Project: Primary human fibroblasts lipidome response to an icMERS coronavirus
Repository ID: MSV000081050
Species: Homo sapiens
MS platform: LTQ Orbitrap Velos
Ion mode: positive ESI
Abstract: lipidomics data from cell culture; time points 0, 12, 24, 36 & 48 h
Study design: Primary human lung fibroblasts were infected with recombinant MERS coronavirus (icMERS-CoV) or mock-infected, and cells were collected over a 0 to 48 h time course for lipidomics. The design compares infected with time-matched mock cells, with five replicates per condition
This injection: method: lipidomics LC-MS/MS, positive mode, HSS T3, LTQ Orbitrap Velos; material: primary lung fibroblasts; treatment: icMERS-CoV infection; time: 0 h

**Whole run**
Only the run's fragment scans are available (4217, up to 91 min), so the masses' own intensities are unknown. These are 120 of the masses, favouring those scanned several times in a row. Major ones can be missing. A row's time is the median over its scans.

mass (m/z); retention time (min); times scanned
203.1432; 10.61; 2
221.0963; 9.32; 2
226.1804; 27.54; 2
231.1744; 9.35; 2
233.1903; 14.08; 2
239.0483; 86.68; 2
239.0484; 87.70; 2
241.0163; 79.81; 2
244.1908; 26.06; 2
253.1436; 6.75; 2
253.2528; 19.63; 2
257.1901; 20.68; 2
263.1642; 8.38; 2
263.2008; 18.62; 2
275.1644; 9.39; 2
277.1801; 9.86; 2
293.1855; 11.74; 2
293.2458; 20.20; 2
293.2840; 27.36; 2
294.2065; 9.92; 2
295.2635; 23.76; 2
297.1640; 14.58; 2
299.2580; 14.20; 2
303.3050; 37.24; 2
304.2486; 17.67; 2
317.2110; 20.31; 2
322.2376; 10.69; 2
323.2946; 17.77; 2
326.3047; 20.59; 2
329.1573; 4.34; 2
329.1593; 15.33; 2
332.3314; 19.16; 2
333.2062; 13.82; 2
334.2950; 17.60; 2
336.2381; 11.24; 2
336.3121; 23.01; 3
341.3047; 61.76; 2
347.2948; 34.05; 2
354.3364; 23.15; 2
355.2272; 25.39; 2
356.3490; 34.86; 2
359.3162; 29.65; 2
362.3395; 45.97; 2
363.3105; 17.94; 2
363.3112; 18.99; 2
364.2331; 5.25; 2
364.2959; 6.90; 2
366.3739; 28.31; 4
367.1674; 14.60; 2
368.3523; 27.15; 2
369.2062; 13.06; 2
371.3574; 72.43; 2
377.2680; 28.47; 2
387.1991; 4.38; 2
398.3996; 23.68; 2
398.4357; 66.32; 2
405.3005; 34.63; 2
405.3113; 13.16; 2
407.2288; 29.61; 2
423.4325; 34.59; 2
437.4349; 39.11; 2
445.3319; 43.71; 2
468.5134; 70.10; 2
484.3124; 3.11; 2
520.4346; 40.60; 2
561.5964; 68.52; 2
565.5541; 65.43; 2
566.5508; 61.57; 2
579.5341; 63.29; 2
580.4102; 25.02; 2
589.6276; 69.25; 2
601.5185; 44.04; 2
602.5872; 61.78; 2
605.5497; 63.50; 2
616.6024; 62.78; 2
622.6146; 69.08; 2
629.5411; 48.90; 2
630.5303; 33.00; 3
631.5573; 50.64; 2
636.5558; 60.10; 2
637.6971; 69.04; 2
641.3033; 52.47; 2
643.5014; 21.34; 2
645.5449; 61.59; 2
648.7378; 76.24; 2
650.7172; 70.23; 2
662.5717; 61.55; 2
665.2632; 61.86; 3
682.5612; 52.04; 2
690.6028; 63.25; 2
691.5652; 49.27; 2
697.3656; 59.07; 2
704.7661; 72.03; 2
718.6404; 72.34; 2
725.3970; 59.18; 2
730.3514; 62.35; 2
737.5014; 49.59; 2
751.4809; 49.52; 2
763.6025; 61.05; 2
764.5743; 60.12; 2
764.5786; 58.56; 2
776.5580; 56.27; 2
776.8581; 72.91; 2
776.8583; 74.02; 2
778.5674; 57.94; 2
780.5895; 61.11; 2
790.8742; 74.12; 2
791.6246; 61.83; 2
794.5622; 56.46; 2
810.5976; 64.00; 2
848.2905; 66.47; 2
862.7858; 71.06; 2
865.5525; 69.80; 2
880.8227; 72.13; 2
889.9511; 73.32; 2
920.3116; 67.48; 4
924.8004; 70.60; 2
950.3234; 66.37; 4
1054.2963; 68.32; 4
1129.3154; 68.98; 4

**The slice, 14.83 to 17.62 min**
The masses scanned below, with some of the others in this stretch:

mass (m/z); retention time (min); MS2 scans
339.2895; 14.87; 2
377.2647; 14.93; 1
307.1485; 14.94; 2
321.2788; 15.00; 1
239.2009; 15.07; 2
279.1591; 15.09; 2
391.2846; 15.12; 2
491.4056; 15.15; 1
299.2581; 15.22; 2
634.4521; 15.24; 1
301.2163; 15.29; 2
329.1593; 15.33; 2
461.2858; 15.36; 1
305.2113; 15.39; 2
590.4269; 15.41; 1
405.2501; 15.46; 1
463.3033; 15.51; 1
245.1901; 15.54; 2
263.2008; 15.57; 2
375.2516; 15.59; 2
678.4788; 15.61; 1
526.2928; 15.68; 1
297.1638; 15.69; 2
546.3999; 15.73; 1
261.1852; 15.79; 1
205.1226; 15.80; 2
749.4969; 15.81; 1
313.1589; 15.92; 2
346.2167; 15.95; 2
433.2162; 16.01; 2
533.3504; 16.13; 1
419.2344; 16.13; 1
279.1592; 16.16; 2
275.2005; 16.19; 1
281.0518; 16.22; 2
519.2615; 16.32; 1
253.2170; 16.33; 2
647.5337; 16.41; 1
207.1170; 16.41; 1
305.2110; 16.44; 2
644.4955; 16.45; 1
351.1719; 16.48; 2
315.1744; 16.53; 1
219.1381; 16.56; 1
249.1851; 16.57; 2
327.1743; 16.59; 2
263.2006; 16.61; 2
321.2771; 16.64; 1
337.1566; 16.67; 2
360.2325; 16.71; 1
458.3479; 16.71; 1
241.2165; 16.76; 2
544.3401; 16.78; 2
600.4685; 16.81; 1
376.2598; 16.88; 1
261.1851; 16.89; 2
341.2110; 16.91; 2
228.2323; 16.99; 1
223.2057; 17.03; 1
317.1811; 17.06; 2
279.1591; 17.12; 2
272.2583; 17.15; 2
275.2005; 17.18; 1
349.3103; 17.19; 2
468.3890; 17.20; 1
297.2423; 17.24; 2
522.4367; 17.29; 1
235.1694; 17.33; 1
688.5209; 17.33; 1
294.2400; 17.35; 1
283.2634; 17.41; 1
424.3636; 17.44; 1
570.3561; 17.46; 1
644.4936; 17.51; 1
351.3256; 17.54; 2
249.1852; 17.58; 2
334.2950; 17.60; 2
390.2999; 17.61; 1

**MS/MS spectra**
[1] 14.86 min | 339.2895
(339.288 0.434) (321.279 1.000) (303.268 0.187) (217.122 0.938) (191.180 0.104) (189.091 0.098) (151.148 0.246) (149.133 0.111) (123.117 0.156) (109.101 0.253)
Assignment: The ion is C21H39O3+.
Fragment ions:
m/z 109.101 C8H13+
m/z 123.117 C9H15+
m/z 149.133 C11H17+
m/z 151.148 C11H19+
m/z 191.180 C14H23+
m/z 303.268 C21H35O+ (2 H2O lost)
m/z 321.279 C21H37O2+ (H2O lost)
m/z 339.288 precursor

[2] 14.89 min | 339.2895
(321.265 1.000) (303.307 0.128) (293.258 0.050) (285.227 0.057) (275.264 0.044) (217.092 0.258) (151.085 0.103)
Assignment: The ion is C21H39O3+. A better scan would help confirm this. Much of the strong signal is not assigned to this ion.

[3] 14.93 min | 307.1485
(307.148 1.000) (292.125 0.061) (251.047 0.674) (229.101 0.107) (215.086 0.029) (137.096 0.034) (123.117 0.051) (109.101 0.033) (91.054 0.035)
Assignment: Ion formula probably C24H19+. A better scan would help confirm this.

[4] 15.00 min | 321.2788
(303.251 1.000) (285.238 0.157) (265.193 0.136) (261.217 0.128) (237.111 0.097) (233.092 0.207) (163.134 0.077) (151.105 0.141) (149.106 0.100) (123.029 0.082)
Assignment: Ion formula probably C21H37O2+. Much of the strong signal is not assigned to this ion.

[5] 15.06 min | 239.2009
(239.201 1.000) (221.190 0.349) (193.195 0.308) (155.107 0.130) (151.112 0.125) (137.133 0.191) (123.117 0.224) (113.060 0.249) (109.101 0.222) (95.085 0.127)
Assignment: C15H27O2+; most likely C15H26O2 as [M+H]+. No structure assigned.
Fragment ions:
m/z 95.085 C7H11+
m/z 109.101 C8H13+
m/z 113.060 C6H9O2+
m/z 123.117 C9H15+
m/z 137.133 C10H17+
m/z 151.112 C10H15O+ (C5H12O lost)
m/z 155.107 C9H15O2+ (C6H12 lost)
m/z 193.195 C14H25+ (CH2O2 lost)
m/z 221.190 C15H25O+ (H2O lost)
m/z 239.201 precursor

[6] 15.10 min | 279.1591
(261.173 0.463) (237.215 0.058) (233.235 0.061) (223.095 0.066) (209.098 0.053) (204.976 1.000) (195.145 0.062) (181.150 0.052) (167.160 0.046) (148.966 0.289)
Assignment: The ion is C16H23O4+. A better scan would help confirm this. Much of the strong signal is not assigned to this ion.

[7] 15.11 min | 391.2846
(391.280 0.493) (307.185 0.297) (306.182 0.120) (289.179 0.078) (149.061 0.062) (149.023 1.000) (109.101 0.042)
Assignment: The ion is C24H39O4+.
Fragment ions:
m/z 109.101 C8H13+
m/z 149.023 C8H5O3+
m/z 149.061 C9H9O2+
m/z 289.179 C18H25O3+
m/z 306.182 C18H26O4+•
m/z 391.280 precursor
Possible structures for C24H38O4 [M+H]+ (probability):
1-O-decyl 2-O-hexan-3-yl benzene-1,2-dicarboxylate, CCCCCCCCCCOC(=O)c1ccccc1C(=O)OC(CC)CCC 0.07
Dioctyl Phthalate, CCCCCCCCOC(=O)c1ccccc1C(=O)OCCCCCCCC 0.06
Diisooctyl phthalate, CC(C)CCCCCOC(=O)c1ccccc1C(=O)OCCCCCC(C)C 0.04
CCCCCCCCCCOC(=O)c1ccccc1C(=O)OC(CC)C(C)C 0.03
none of these 0.80

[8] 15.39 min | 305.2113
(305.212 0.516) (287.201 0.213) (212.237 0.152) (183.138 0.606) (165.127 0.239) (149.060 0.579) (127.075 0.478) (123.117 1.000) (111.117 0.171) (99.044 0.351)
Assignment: The ion is C19H29O3+.
Fragment ions:
m/z 99.044 C5H7O2+
m/z 111.117 C8H15+
m/z 123.117 C9H15+
m/z 127.075 C7H11O2+
m/z 149.060 C9H9O2+
m/z 165.127 C11H17O+
m/z 183.138 C11H19O2+
m/z 287.201 C19H27O2+ (H2O lost)
m/z 305.212 precursor

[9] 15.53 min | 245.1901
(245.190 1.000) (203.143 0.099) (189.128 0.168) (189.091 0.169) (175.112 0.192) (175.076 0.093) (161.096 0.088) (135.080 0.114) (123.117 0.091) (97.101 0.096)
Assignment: The ion is C17H25O+.
Fragment ions:
m/z 97.101 C7H13+
m/z 123.117 C9H15+
m/z 135.080 C9H11O+
m/z 161.096 C11H13O+ (C6H12 lost)
m/z 175.112 C12H15O+ (C5H10 lost)
m/z 189.128 C13H17O+ (C4H8 lost)
m/z 203.143 C14H19O+ (C3H6 lost)
m/z 245.190 precursor

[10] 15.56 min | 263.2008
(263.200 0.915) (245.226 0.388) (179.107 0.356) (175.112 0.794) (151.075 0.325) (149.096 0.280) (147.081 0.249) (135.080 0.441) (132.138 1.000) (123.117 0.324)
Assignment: C17H27O2+; most likely C17H26O2 as [M+H]+. No structure assigned.
Fragment ions:
m/z 123.117 C9H15+
m/z 135.080 C9H11O+
m/z 147.081 C10H11O+
m/z 149.096 C10H13O+
m/z 151.075 C9H11O2+
m/z 175.112 C12H15O+ (C5H12O lost)
m/z 179.107 C11H15O2+ (C6H12 lost)
m/z 263.200 precursor

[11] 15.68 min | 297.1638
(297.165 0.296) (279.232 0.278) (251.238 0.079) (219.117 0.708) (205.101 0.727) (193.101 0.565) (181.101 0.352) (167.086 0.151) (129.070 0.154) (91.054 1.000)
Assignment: The ion is C23H21+.
Fragment ions:
m/z 91.054 C7H7+
m/z 129.070 C10H9+
m/z 167.086 C13H11+
m/z 181.101 C14H13+
m/z 193.101 C15H13+
m/z 205.101 C16H13+ (C7H8 lost)
m/z 219.117 C17H15+ (C6H6 lost)
m/z 297.165 precursor

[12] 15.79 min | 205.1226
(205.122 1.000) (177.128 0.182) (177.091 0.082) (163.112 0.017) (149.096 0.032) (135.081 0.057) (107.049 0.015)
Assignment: The ion is C13H17O2+.
Fragment ions:
m/z 107.049 C7H7O+ (C6H10O lost)
m/z 135.081 C9H11O+ (C4H6O lost)
m/z 149.096 C10H13O+ (C3H4O lost)
m/z 163.112 C11H15O+ (C2H2O lost)
m/z 177.091 C11H13O2+ (C2H4 lost)
m/z 177.128 C12H17O+ (CO lost)
m/z 205.122 precursor

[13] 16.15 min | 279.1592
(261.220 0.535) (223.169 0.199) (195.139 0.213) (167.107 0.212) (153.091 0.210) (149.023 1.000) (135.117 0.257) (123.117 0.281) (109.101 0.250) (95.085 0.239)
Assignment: C16H23O4+; most likely C16H22O4 as [M+H]+. No structure assigned.
Fragment ions:
m/z 95.085 C7H11+
m/z 109.101 C8H13+
m/z 123.117 C9H15+
m/z 135.117 C10H15+
m/z 149.023 C8H5O3+
m/z 153.091 C9H13O2+
m/z 167.107 C10H15O2+
m/z 195.139 C12H19O2+ (C4H4O2 lost)
m/z 223.169 C14H23O2+ (C2O2 lost)
Possible structures for C16H22O4 [M+H]+ (probability):
Dibutyl phthalate, CCCCOC(=O)c1ccccc1C(=O)OCCCC 0.23
Diisobutyl phthalate, CC(C)COC(=O)c1ccccc1C(=O)OCC(C)C 0.07
Octyl hydrogen phthalate, CCCCCCCCOC(=O)c1ccccc1C(=O)O 0.05
MEHP, CCCCC(CC)COC(=O)c1ccccc1C(=O)O 0.04
none of these 0.61

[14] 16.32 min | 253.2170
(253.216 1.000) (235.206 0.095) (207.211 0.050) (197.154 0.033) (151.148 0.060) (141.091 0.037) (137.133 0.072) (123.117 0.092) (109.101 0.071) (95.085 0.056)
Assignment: The ion is C16H29O2+.
Fragment ions:
m/z 95.085 C7H11+
m/z 109.101 C8H13+
m/z 123.117 C9H15+
m/z 137.133 C10H17+
m/z 141.091 C8H13O2+
m/z 151.148 C11H19+
m/z 197.154 C12H21O2+ (C4H8 lost)
m/z 207.211 C15H27+ (CH2O2 lost)
m/z 235.206 C16H27O+ (H2O lost)
m/z 253.216 precursor

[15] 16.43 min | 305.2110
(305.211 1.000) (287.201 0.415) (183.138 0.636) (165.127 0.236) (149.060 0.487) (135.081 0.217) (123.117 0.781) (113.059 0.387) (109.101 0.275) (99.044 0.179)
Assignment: The ion is C19H29O3+.
Fragment ions:
m/z 99.044 C5H7O2+
m/z 109.101 C8H13+
m/z 113.059 C6H9O2+
m/z 123.117 C9H15+
m/z 135.081 C9H11O+
m/z 149.060 C9H9O2+
m/z 165.127 C11H17O+
m/z 183.138 C11H19O2+
m/z 287.201 C19H27O2+ (H2O lost)
m/z 305.211 precursor

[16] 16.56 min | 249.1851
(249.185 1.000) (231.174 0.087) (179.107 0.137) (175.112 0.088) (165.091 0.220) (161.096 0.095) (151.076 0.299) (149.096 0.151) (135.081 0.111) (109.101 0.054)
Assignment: C16H25O2+; most likely C16H24O2 as [M+H]+. No structure assigned.
Fragment ions:
m/z 109.101 C8H13+
m/z 135.081 C9H11O+
m/z 149.096 C10H13O+
m/z 151.076 C9H11O2+ (C7H14 lost)
m/z 161.096 C11H13O+ (C5H12O lost)
m/z 165.091 C10H13O2+ (C6H12 lost)
m/z 175.112 C12H15O+ (C4H10O lost)
m/z 179.107 C11H15O2+ (C5H10 lost)
m/z 231.174 C16H23O+ (H2O lost)
m/z 249.185 precursor

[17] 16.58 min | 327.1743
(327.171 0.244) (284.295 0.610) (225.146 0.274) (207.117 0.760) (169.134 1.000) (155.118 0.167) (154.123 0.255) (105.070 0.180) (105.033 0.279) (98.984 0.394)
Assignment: Ion formula probably C24H23O+.

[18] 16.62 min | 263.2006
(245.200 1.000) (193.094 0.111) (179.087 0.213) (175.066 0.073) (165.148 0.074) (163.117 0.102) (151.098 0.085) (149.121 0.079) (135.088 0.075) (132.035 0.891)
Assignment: The ion is C17H27O2+. A better scan would help confirm this. Much of the strong signal is not assigned to this ion.

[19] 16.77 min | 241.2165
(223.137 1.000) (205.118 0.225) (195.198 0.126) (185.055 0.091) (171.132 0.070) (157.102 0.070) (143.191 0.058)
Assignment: Ion formula probably C15H29O2+. A better scan would help confirm this. Much of the strong signal is not assigned to this ion.

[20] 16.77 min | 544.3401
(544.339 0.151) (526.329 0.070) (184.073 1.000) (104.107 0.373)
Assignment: Fragments are those of a lysophosphatidylcholine. Mass fits LPC 20:4, C28H50NO7P, as [M+H]+.
Fragment ions:
m/z 104.107 C5H14NO+
m/z 184.073 C5H15NO4P+
m/z 526.329 C28H49NO6P+ (H2O lost)
m/z 544.339 precursor

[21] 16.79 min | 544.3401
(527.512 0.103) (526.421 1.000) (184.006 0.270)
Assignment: The ion is C28H51NO7P+. A better scan would help confirm this. Much of the strong signal is not assigned to this ion.

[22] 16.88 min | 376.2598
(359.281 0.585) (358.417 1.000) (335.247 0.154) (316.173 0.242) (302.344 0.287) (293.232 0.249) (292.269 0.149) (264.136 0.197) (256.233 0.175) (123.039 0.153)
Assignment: Ion formula probably C21H34N3O3+. A better scan would help confirm this. Much of the strong signal is not assigned to this ion.

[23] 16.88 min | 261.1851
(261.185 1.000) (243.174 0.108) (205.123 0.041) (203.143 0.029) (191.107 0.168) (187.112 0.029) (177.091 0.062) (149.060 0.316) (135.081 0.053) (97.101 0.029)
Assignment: C17H25O2+; most likely C17H24O2 as [M+H]+. No structure assigned.
Fragment ions:
m/z 97.101 C7H13+
m/z 135.081 C9H11O+
m/z 149.060 C9H9O2+
m/z 177.091 C11H13O2+ (C6H12 lost)
m/z 187.112 C13H15O+ (C4H10O lost)
m/z 191.107 C12H15O2+ (C5H10 lost)
m/z 203.143 C14H19O+ (C3H6O lost)
m/z 205.123 C13H17O2+ (C4H8 lost)
m/z 243.174 C17H23O+ (H2O lost)
m/z 261.185 precursor

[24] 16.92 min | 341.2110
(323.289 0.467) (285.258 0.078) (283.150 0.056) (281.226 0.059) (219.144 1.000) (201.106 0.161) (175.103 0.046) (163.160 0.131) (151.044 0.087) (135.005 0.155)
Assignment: The ion is C22H29O3+. A better scan would help confirm this. Much of the strong signal is not assigned to this ion.

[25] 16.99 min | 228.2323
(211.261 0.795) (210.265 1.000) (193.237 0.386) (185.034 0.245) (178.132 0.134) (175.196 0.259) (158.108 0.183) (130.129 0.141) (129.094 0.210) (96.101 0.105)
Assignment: Ion formula probably C14H30NO+. A better scan would help confirm this. Much of the strong signal is not assigned to this ion.

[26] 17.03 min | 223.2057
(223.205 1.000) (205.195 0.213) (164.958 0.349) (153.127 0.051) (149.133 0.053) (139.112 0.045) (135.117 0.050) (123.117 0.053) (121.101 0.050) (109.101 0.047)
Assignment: C15H27O+; most likely C15H26O as [M+H]+. No structure assigned.
Fragment ions:
m/z 109.101 C8H13+
m/z 121.101 C9H13+
m/z 123.117 C9H15+
m/z 135.117 C10H15+ (C5H12O lost)
m/z 139.112 C9H15O+ (C6H12 lost)
m/z 149.133 C11H17+ (C4H10O lost)
m/z 153.127 C10H17O+ (C5H10 lost)
m/z 205.195 C15H25+ (H2O lost)
m/z 223.205 precursor

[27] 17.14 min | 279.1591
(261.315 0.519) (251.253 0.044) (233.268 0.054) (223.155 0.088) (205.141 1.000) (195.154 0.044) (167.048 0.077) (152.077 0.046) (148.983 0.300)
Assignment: The ion is C16H23O4+. A better scan would help confirm this. Much of the strong signal is not assigned to this ion.

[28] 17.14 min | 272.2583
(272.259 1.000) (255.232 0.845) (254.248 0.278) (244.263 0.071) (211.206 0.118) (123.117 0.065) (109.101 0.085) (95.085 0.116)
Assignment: C16H34NO2+; most likely C16H33NO2 as [M+H]+. No structure assigned.
Fragment ions:
m/z 95.085 C7H11+
m/z 109.101 C8H13+
m/z 123.117 C9H15+
m/z 211.206 C14H27O+ (C2H7NO lost)
m/z 244.263 C15H34NO+ (CO lost)
m/z 254.248 C16H32NO+ (H2O lost)
m/z 255.232 C16H31O2+ (NH3 lost)
m/z 272.259 precursor

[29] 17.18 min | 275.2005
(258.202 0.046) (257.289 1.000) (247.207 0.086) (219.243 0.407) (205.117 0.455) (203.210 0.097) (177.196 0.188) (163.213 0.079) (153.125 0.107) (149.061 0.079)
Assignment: The ion is C18H27O2+. A better scan would help confirm this. Much of the strong signal is not assigned to this ion.

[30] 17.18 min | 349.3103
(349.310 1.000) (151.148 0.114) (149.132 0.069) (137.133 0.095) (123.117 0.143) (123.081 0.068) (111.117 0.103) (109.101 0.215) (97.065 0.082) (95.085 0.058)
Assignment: The ion is C23H41O2+.
Fragment ions:
m/z 95.085 C7H11+
m/z 97.065 C6H9O+
m/z 109.101 C8H13+
m/z 111.117 C8H15+
m/z 123.081 C8H11O+
m/z 123.117 C9H15+
m/z 137.133 C10H17+
m/z 149.132 C11H17+
m/z 151.148 C11H19+
m/z 349.310 precursor

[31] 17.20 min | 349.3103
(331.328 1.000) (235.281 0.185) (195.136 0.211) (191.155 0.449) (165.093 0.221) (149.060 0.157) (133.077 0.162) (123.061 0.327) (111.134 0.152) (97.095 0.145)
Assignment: The ion is C23H41O2+. A better scan would help confirm this. Much of the strong signal is not assigned to this ion.

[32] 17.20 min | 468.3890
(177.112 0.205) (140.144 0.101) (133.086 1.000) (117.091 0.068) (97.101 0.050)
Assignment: [M+NH4]+ of C24H50O7; a weak lead is Hexaethylene glycol monododecyl ether, CCCCCCCCCCCCOCCOCCOCCOCCOCCOCCO or something close to it.
Fragment ions:
m/z 97.101 C7H13+
m/z 117.091 C6H13O2+
Possible structures for C24H50O7 [M+NH4]+ (probability):
Hexaethylene glycol monododecyl ether, CCCCCCCCCCCCOCCOCCOCCOCCOCCOCCO 0.33
none of these 0.67

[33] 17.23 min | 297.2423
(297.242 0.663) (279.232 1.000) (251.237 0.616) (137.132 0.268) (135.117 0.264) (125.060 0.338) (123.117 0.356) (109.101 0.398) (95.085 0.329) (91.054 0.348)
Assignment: The ion is C18H33O3+.
Fragment ions:
m/z 91.054 C7H7+
m/z 95.085 C7H11+
m/z 109.101 C8H13+
m/z 123.117 C9H15+
m/z 125.060 C7H9O2+
m/z 135.117 C10H15+
m/z 137.132 C10H17+
m/z 251.237 C17H31O+ (CH2O2 lost)
m/z 279.232 C18H31O2+ (H2O lost)
m/z 297.242 precursor

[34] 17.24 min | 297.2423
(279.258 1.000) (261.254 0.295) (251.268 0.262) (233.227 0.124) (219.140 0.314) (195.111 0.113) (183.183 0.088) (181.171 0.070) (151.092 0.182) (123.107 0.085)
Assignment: Ion formula probably C18H33O3+. Much of the strong signal is not assigned to this ion.

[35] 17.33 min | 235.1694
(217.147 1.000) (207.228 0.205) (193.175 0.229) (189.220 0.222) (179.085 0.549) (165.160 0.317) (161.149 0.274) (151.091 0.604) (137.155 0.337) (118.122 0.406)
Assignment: The ion is C15H23O2+. A better scan would help confirm this. Much of the strong signal is not assigned to this ion.

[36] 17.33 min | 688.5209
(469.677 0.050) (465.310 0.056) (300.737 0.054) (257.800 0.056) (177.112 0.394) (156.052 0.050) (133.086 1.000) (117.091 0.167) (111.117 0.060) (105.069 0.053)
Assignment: [M+NH4]+ of C34H70O12; a weak lead is CCCCCCCCCCCCOCCOCCOCCOCCOCCOCCOCCOCCOCCOCCOCCO or something close to it. Class: Organooxygen compounds.
Fragment ions:
m/z 105.069 C8H9+
m/z 111.117 C8H15+
m/z 117.091 C6H13O2+
m/z 133.086 C6H13O3+
m/z 177.112 C8H17O4+

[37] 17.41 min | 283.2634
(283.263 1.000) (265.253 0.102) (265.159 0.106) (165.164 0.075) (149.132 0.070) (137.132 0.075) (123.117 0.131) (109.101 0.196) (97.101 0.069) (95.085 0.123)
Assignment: C18H35O2+; most likely C18H34O2 as [M+H]+. No structure assigned.
Fragment ions:
m/z 95.085 C7H11+
m/z 97.101 C7H13+
m/z 109.101 C8H13+
m/z 123.117 C9H15+
m/z 137.132 C10H17+
m/z 149.132 C11H17+
m/z 165.164 C12H21+
m/z 265.253 C18H33O+ (H2O lost)
m/z 283.263 precursor

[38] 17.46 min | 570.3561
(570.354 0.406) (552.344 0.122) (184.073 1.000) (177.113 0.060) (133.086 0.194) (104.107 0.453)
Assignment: Level 3: LPC 22:5 | C30H52NO7P | [M+H]+. The chain is known only by its carbons and double bonds.
Fragment ions:
m/z 104.107 C5H14NO+
m/z 184.073 C5H15NO4P+
m/z 552.344 C30H51NO6P+ (H2O lost)
m/z 570.354 precursor

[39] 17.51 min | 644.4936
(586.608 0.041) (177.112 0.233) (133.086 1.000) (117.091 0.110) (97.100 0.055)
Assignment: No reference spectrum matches. No confident formula. Fragments with one fitting formula: 133.086 C6H13O3+, 117.091 C6H13O2+. Often a marker: 133.086 (polyethylene glycol unit); isomers are possible.

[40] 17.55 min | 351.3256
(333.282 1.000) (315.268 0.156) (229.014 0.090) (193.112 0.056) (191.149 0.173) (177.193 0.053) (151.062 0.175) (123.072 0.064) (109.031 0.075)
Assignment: Ion formula probably C23H43O2+. A better scan would help confirm this. Much of the strong signal is not assigned to this ion.

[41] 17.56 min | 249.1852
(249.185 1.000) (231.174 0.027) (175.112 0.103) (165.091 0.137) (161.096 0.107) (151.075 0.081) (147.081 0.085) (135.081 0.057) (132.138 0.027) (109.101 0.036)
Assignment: C16H25O2+; most likely C16H24O2 as [M+H]+. No structure assigned.
Fragment ions:
m/z 109.101 C8H13+
m/z 135.081 C9H11O+
m/z 147.081 C10H11O+
m/z 151.075 C9H11O2+ (C7H14 lost)
m/z 161.096 C11H13O+ (C5H12O lost)
m/z 165.091 C10H13O2+ (C6H12 lost)
m/z 175.112 C12H15O+ (C4H10O lost)
m/z 231.174 C16H23O+ (H2O lost)
m/z 249.185 precursor

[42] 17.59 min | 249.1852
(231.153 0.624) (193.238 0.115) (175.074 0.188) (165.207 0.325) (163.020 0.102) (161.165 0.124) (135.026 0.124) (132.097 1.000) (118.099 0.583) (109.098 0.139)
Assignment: The ion is C16H25O2+. A better scan would help confirm this. Much of the strong signal is not assigned to this ion.

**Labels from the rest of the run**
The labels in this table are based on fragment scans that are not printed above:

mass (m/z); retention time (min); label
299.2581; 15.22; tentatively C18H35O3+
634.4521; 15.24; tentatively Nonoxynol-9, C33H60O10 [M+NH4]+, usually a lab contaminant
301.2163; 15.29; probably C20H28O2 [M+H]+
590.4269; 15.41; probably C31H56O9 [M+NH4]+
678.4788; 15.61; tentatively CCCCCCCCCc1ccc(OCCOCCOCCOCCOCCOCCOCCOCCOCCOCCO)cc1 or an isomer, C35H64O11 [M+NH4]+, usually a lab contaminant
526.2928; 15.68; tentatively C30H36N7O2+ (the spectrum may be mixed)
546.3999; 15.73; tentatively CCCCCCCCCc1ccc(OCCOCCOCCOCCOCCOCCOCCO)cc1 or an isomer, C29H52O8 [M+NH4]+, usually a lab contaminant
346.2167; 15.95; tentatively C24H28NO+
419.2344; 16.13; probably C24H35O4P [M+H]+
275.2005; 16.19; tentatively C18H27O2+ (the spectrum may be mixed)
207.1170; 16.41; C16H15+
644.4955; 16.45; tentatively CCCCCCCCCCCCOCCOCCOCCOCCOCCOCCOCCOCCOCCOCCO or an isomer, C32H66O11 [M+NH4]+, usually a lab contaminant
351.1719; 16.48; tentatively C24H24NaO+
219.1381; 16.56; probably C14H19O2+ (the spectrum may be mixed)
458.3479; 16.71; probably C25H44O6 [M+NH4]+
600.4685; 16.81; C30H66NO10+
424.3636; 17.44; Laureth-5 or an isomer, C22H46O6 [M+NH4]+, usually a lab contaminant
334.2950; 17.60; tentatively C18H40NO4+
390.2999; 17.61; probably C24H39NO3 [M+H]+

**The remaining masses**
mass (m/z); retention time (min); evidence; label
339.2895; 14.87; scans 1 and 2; C21H39O3+
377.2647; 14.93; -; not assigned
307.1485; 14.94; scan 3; tentatively C24H19+
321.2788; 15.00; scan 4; tentatively C21H37O2+ (the spectrum may be mixed)
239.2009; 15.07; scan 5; probably C15H26O2 [M+H]+
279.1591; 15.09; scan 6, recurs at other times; probably C16H23O4+ (the spectrum may be mixed) (perhaps background, or a peak's tail)
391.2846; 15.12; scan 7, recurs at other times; C24H39O4+ (perhaps background, or a peak's tail)
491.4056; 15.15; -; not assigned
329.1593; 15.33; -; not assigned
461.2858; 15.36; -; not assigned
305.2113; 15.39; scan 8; C19H29O3+
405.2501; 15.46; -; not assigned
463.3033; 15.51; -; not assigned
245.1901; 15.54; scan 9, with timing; probably [M+H-H2O]+ of the molecule that gives 263.2008 (C17H26O2)
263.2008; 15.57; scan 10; probably C17H26O2 [M+H]+
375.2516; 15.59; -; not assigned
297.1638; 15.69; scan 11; C23H21+
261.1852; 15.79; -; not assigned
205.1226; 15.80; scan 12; C13H17O2+
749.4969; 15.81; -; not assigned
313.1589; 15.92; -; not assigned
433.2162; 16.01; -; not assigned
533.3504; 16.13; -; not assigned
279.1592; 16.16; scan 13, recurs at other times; probably C16H22O4 [M+H]+ (perhaps background, or a peak's tail)
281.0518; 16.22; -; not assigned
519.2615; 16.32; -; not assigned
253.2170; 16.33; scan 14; C16H29O2+
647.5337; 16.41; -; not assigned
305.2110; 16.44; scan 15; C19H29O3+
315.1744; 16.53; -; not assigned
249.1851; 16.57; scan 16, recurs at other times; probably C16H24O2 [M+H]+ (perhaps background, or a peak's tail)
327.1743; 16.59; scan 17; tentatively C24H23O+
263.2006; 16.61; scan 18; probably C17H27O2+ (the spectrum may be mixed)
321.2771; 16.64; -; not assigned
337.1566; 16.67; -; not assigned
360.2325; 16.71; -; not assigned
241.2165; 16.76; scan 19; tentatively C15H29O2+ (the spectrum may be mixed)
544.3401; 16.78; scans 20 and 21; LPC 20:4, C28H50NO7P [M+H]+
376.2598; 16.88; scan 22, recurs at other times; tentatively C21H34N3O3+ (the spectrum may be mixed) (perhaps background, or a peak's tail)
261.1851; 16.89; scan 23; probably C17H24O2 [M+H]+
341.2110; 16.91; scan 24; probably C22H29O3+ (the spectrum may be mixed)
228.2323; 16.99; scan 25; tentatively C14H30NO+ (the spectrum may be mixed)
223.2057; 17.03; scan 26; probably C15H26O [M+H]+
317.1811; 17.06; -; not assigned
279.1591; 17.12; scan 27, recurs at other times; probably C16H23O4+ (the spectrum may be mixed) (perhaps background, or a peak's tail)
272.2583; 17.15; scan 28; probably C16H33NO2 [M+H]+
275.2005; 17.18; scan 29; probably C18H27O2+ (the spectrum may be mixed)
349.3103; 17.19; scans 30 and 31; C23H41O2+
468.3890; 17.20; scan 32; tentatively Hexaethylene glycol monododecyl ether or an isomer, C24H50O7 [M+NH4]+, usually a lab contaminant
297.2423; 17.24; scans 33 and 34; C18H33O3+
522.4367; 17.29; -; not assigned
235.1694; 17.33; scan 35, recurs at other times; probably C15H23O2+ (the spectrum may be mixed) (perhaps background, or a peak's tail)
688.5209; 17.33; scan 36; tentatively CCCCCCCCCCCCOCCOCCOCCOCCOCCOCCOCCOCCOCCOCCOCCO or an isomer, C34H70O12 [M+NH4]+, usually a lab contaminant
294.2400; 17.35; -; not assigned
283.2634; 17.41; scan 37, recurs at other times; probably C18H34O2 [M+H]+ (perhaps background, or a peak's tail)
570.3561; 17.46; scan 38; LPC 22:5, C30H52NO7P [M+H]+
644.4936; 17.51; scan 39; not assigned
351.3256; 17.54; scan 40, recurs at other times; tentatively C23H43O2+ (the spectrum may be mixed) (perhaps background, or a peak's tail)
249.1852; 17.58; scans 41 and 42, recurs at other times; probably C16H24O2 [M+H]+ (perhaps background, or a peak's tail)

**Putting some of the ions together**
- At 15.57 min, 2 masses probably come from one molecule, C17H26O2: 263.2008 [M+H]+ and 245.1901 [M+H-H2O]+.